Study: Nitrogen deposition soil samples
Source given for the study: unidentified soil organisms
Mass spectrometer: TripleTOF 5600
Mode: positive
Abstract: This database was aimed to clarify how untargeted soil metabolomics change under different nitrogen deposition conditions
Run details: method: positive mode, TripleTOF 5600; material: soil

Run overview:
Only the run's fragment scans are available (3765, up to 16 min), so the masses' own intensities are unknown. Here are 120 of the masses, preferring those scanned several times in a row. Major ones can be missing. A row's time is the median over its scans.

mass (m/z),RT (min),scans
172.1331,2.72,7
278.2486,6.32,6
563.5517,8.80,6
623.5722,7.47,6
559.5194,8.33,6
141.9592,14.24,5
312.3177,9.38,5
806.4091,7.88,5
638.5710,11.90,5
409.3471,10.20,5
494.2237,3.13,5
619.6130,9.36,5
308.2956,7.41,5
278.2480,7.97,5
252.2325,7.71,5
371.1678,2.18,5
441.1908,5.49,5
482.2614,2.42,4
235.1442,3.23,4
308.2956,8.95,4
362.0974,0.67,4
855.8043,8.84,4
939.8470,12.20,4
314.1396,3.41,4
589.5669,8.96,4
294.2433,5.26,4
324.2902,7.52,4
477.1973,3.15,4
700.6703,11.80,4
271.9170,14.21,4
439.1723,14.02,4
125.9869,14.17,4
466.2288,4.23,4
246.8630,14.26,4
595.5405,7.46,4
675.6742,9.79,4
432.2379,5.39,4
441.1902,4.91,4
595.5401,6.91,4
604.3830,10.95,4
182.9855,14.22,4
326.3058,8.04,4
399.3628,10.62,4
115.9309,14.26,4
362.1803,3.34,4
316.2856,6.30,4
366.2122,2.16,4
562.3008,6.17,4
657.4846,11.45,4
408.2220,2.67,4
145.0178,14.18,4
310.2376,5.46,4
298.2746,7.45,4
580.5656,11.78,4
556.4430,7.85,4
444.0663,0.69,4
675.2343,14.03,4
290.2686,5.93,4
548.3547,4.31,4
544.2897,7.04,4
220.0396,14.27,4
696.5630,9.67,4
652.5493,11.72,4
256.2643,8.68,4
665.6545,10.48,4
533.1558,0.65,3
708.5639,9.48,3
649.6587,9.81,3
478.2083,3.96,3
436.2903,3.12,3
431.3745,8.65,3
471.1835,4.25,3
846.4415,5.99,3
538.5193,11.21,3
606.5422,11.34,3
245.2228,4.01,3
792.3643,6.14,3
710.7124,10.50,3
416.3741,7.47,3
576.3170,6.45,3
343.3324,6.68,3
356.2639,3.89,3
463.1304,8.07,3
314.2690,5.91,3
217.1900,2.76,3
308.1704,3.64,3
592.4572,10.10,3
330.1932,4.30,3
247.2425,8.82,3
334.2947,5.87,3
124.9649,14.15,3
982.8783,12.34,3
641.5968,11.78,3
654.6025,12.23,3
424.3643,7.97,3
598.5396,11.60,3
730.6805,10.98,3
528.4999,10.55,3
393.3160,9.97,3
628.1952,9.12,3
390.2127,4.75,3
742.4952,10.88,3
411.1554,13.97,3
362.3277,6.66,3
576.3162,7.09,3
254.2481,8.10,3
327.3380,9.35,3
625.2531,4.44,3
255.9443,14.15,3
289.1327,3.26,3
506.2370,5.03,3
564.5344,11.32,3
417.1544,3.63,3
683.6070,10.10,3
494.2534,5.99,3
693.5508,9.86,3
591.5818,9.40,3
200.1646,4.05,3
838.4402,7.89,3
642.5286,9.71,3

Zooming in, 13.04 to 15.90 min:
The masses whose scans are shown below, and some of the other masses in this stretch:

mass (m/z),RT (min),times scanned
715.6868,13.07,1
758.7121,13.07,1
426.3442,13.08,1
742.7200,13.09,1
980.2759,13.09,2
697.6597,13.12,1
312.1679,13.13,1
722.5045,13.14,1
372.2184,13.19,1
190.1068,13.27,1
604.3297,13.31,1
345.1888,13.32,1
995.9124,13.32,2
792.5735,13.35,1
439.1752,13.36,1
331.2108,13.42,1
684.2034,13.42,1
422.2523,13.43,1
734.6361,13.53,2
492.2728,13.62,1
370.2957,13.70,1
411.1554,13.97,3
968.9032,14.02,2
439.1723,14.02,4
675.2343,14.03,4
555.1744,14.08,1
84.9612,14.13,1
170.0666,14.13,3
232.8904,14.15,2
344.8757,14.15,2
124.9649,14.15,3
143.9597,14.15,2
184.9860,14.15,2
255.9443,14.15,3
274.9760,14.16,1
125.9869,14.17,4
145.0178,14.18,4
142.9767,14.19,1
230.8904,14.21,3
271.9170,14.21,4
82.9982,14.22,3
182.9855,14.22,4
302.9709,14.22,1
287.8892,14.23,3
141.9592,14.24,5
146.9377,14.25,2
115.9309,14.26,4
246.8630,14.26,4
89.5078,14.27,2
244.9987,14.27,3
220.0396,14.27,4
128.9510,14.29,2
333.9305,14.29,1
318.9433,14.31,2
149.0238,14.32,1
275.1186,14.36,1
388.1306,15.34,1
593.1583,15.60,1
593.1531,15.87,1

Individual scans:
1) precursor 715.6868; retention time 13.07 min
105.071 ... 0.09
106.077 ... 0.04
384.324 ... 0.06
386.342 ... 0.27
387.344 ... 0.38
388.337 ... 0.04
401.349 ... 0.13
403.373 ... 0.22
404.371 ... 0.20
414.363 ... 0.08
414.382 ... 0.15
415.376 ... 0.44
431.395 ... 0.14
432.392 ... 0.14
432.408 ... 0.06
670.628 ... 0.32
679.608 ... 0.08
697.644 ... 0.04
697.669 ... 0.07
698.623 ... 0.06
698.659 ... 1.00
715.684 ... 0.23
Best ion formula, uncertain: C46H88N3O2+. What was isolated is the M+1 isotope of that ion. Confidence 0.68.

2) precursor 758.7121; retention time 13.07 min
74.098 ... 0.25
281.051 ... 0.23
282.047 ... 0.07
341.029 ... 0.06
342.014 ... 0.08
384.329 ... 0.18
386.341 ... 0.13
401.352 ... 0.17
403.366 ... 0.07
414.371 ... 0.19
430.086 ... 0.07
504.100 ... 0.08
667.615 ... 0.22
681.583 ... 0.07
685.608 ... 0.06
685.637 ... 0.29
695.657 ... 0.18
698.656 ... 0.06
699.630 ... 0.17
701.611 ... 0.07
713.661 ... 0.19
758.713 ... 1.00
Low-mass fragments fit 74.098 C4H12N+. No formula scored well. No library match.

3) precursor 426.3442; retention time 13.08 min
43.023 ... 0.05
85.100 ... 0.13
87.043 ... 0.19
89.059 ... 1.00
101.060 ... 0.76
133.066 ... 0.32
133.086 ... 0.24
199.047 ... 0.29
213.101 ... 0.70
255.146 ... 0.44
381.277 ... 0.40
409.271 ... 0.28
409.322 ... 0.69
Low-mass fragments fit 89.059 C4H9O2+, 87.043 C4H7O2+, 85.100 C6H13+. No formula scored well. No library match.

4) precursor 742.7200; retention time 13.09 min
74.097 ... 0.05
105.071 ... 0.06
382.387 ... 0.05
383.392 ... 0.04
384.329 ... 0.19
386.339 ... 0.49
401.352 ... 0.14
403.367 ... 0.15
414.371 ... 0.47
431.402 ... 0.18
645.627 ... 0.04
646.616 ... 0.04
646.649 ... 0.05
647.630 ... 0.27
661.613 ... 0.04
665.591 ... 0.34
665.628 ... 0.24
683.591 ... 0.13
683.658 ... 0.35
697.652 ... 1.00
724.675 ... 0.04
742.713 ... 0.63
Formula candidates: C48H92N3O2+ 0.53. If C48H92N3O2+: assigned product ions: 647.630 C45H79N2+, 646.649 C43H84NO2+, 645.627 C42H81N2O2+, 431.402 C28H51N2O+, 414.371 C28H48NO+, 403.367 C26H47N2O+, 401.352 C26H45N2O+, 386.339 C26H44NO+, 384.329 C26H42NO+, 105.071 C8H9+, 74.097 C4H12N+. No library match.

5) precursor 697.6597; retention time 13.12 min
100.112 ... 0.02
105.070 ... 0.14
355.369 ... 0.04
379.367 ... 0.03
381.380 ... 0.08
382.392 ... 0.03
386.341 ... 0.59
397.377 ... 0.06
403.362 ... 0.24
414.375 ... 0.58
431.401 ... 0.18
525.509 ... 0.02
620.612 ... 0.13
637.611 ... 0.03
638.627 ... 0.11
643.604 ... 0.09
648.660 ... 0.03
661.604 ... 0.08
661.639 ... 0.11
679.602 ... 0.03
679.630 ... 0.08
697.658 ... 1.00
Ion C46H85N2O2+, likely [M+H]+ of C46H84N2O2; structure open. Confidence 0.77.
Possible structures for C46H84N2O2 [M+H]+ (probability): CCCCCCCCCCCCCCCCCCCC(=O)NCc1cccc(CNC(=O)CCCCCCCCCCCCCCCCC)c1 (in silico): 16%; other: 84%
Peak assignments: 697.658 = C46H85N2O2+ (precursor); 661.639 = C46H81N2+ (2 H2O lost); 638.627 = C44H80NO+ (C2H5NO lost); 620.612 = C44H78N+ (C2H7NO2 lost); 431.401 = C28H51N2O+; 414.375 = C28H48NO+; 397.377 = C24H49N2O2+; 386.341 = C26H44NO+; 379.367 = C24H47N2O+; 355.369 = C22H47N2O+; 105.070 = C8H9+

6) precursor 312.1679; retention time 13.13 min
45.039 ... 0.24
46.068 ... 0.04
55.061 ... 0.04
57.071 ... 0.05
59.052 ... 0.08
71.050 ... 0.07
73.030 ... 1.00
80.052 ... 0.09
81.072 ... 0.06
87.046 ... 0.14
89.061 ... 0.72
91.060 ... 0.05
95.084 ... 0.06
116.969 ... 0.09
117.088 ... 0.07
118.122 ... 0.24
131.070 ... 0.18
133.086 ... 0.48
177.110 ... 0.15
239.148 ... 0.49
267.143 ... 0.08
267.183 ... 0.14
Low-mass fragments fit 118.122 C6H16NO+, 89.061 C4H9O2+, 73.030 C3H5O2+, 71.050 C4H7O+, 57.071 C4H9+. No formula scored well. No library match.

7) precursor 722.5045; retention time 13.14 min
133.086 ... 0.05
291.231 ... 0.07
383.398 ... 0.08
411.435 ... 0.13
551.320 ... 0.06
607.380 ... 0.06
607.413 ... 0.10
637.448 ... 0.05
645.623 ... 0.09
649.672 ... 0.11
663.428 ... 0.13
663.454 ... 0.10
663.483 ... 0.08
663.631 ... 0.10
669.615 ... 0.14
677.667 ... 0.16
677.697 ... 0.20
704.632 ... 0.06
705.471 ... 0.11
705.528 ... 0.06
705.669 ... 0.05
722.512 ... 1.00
Best ion formula, uncertain: C37H72NO12+. This spectrum alone may not be enough to confirm it.

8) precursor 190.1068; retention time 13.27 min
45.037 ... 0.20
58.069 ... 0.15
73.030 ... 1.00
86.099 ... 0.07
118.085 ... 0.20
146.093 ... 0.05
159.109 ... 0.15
Low-mass fragments fit 118.085 C5H12NO2+, 73.030 C3H5O2+. Formula candidates: C8H16NO4+ 0.43. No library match.

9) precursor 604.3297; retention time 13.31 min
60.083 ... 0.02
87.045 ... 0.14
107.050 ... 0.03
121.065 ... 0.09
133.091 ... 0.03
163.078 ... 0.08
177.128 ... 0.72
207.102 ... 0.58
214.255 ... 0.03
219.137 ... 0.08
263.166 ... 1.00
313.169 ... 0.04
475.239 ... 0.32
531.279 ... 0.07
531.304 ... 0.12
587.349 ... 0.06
Low-mass fragments fit 87.045 C4H7O2+. Formula candidates: C36H46NO7+ 0.16. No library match.

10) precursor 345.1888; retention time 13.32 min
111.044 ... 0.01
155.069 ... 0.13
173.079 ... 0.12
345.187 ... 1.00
Ion C15H30NaO7+, likely [M+Na]+ of C15H30O7; structure open. This ion alone may not settle the call. Confidence 0.82.
Peak assignments: 345.187 = C15H30NaO7+ (precursor); 173.079 = C6H14NaO4+; 155.069 = C6H12NaO3+; 111.044 = C6H7O2+

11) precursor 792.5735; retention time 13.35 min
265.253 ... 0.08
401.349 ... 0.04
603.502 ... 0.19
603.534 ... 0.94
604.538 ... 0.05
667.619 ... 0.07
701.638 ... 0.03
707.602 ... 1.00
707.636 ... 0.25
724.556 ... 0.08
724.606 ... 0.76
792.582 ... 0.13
[M+NH4]+ of PG 36:2, C42H79O10P (rule-based lipid annotation).
Peak assignments: 792.582 = C42H83NO10P+ (precursor); 724.556 = C38H79NO9P+ (C4H4O lost); 603.534 = C39H71O4+; 265.253 = C18H33O+

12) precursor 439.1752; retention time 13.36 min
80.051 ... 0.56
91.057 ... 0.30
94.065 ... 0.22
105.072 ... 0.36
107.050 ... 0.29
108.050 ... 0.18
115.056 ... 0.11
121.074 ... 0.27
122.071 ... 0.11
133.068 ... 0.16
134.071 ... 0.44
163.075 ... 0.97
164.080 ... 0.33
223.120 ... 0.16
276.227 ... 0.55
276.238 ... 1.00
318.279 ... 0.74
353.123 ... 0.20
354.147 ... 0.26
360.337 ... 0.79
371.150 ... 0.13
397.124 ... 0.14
Low-mass fragments fit 80.051 C5H6N+. No formula scored well. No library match.

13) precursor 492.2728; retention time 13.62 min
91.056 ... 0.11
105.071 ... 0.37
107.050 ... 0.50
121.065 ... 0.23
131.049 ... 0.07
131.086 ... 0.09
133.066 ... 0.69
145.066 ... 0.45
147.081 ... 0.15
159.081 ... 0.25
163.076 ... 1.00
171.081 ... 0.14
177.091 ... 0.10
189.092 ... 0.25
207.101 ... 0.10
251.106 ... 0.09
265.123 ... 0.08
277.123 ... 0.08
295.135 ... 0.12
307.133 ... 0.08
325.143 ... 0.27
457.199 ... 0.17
Low-mass fragments fit 131.086 C10H11+, 105.071 C8H9+. No formula scored well. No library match.

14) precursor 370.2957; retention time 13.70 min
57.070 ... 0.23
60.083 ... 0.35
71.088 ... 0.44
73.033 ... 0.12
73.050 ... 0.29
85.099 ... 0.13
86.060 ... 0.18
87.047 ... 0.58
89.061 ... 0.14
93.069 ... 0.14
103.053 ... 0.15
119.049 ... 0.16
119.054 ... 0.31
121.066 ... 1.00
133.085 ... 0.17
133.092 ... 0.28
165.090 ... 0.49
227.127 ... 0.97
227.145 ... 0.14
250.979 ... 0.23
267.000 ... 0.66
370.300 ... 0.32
Low-mass fragments fit 89.061 C4H9O2+, 86.060 C4H8NO+, 57.070 C4H9+. No formula scored well. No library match.

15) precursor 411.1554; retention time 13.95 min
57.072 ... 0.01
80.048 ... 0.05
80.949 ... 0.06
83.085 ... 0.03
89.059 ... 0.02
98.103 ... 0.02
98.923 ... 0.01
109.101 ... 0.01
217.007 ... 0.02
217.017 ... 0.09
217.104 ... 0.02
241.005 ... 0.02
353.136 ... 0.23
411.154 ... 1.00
Low-mass fragments fit 89.059 C4H9O2+, 83.085 C6H11+. No formula scored well. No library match.

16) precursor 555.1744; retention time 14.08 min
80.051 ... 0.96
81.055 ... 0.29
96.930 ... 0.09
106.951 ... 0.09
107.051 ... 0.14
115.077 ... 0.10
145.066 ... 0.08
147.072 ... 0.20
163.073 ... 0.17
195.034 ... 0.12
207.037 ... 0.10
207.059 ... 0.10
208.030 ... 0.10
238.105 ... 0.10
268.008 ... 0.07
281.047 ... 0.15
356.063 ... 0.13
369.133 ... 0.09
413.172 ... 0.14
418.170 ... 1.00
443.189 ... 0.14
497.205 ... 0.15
Low-mass fragments fit 115.077 C6H11O2+, 80.051 C5H6N+. No formula scored well. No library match.

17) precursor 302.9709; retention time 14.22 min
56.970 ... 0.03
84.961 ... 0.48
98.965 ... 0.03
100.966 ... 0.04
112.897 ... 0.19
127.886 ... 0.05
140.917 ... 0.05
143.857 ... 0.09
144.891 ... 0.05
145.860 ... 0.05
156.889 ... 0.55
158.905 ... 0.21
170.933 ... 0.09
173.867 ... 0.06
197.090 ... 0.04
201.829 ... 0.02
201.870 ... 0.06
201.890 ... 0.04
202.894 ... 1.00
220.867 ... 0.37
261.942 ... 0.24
Reads as inorganic or metal-containing ion. Confidence 0.80.

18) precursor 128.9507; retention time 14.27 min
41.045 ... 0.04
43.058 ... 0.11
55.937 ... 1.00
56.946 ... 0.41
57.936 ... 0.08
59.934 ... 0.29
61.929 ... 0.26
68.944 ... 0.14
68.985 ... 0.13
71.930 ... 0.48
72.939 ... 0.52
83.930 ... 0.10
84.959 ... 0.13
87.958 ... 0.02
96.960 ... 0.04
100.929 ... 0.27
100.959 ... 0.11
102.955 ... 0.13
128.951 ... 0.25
Reads as inorganic or metal-containing ion. Confidence 0.80.

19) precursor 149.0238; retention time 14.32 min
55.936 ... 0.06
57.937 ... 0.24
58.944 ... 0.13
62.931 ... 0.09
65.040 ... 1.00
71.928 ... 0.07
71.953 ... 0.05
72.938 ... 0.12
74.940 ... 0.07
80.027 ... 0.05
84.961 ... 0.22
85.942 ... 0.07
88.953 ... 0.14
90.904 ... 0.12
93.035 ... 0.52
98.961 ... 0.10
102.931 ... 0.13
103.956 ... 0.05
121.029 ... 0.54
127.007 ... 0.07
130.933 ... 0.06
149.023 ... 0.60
Ion formula C8H5O3+; adduct and structure open. Some main peaks are unassigned, so the spectrum may be mixed.

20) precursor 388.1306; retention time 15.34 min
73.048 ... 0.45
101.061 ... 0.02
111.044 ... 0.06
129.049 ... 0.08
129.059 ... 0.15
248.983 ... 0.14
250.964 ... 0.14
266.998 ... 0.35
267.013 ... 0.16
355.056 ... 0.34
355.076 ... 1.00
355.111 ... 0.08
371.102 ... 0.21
Reads as siloxane background ion. Confidence 0.95.

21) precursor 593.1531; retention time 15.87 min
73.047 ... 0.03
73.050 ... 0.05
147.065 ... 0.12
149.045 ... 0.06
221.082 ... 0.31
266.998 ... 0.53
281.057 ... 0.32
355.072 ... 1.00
Reads as siloxane background ion. Confidence 0.95.

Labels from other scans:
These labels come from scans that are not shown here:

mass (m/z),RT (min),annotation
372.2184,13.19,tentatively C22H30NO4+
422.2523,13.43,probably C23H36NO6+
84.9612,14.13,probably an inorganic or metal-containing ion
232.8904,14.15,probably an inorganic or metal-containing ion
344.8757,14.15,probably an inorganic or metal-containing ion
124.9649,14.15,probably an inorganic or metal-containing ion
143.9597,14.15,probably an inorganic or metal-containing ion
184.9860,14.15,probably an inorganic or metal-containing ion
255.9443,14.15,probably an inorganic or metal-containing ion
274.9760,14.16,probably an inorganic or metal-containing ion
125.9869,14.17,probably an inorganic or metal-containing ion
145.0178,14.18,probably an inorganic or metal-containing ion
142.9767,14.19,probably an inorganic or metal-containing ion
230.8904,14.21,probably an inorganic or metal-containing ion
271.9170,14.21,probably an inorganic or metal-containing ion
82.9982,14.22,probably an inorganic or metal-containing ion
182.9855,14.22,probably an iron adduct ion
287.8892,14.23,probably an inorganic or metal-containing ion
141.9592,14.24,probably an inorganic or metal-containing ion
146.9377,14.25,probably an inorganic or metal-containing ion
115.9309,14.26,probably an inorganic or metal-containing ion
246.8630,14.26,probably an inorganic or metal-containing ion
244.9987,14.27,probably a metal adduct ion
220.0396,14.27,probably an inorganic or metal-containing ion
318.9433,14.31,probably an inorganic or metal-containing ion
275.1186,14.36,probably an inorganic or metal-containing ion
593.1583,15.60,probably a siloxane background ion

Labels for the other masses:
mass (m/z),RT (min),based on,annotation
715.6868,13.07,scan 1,perhaps an isotope peak of C46H88N3O2+
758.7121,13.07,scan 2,unassigned
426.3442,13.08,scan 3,unassigned
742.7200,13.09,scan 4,unassigned
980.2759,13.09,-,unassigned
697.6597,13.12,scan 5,probably C46H84N2O2 [M+H]+
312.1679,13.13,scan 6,unassigned
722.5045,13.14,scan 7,tentatively C37H72NO12+
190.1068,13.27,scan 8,unassigned
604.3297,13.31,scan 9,unassigned
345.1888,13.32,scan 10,probably C15H30O7 [M+Na]+
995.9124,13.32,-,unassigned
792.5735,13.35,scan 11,"PG 36:2 or its isomer BMP, C42H79O10P [M+NH4]+"
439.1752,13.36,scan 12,unassigned
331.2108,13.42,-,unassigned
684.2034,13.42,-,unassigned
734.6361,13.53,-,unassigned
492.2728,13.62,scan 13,unassigned
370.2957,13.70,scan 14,unassigned
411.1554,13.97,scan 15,unassigned
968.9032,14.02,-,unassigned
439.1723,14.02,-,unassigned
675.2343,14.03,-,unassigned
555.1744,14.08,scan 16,unassigned
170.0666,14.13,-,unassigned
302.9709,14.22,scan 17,probably an inorganic or metal-containing ion
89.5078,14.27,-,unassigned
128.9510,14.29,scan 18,probably an inorganic or metal-containing ion
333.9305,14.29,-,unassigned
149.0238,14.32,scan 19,probably C8H5O3+ (the spectrum may be mixed)
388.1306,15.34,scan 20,probably a siloxane background ion
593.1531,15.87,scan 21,probably a siloxane background ion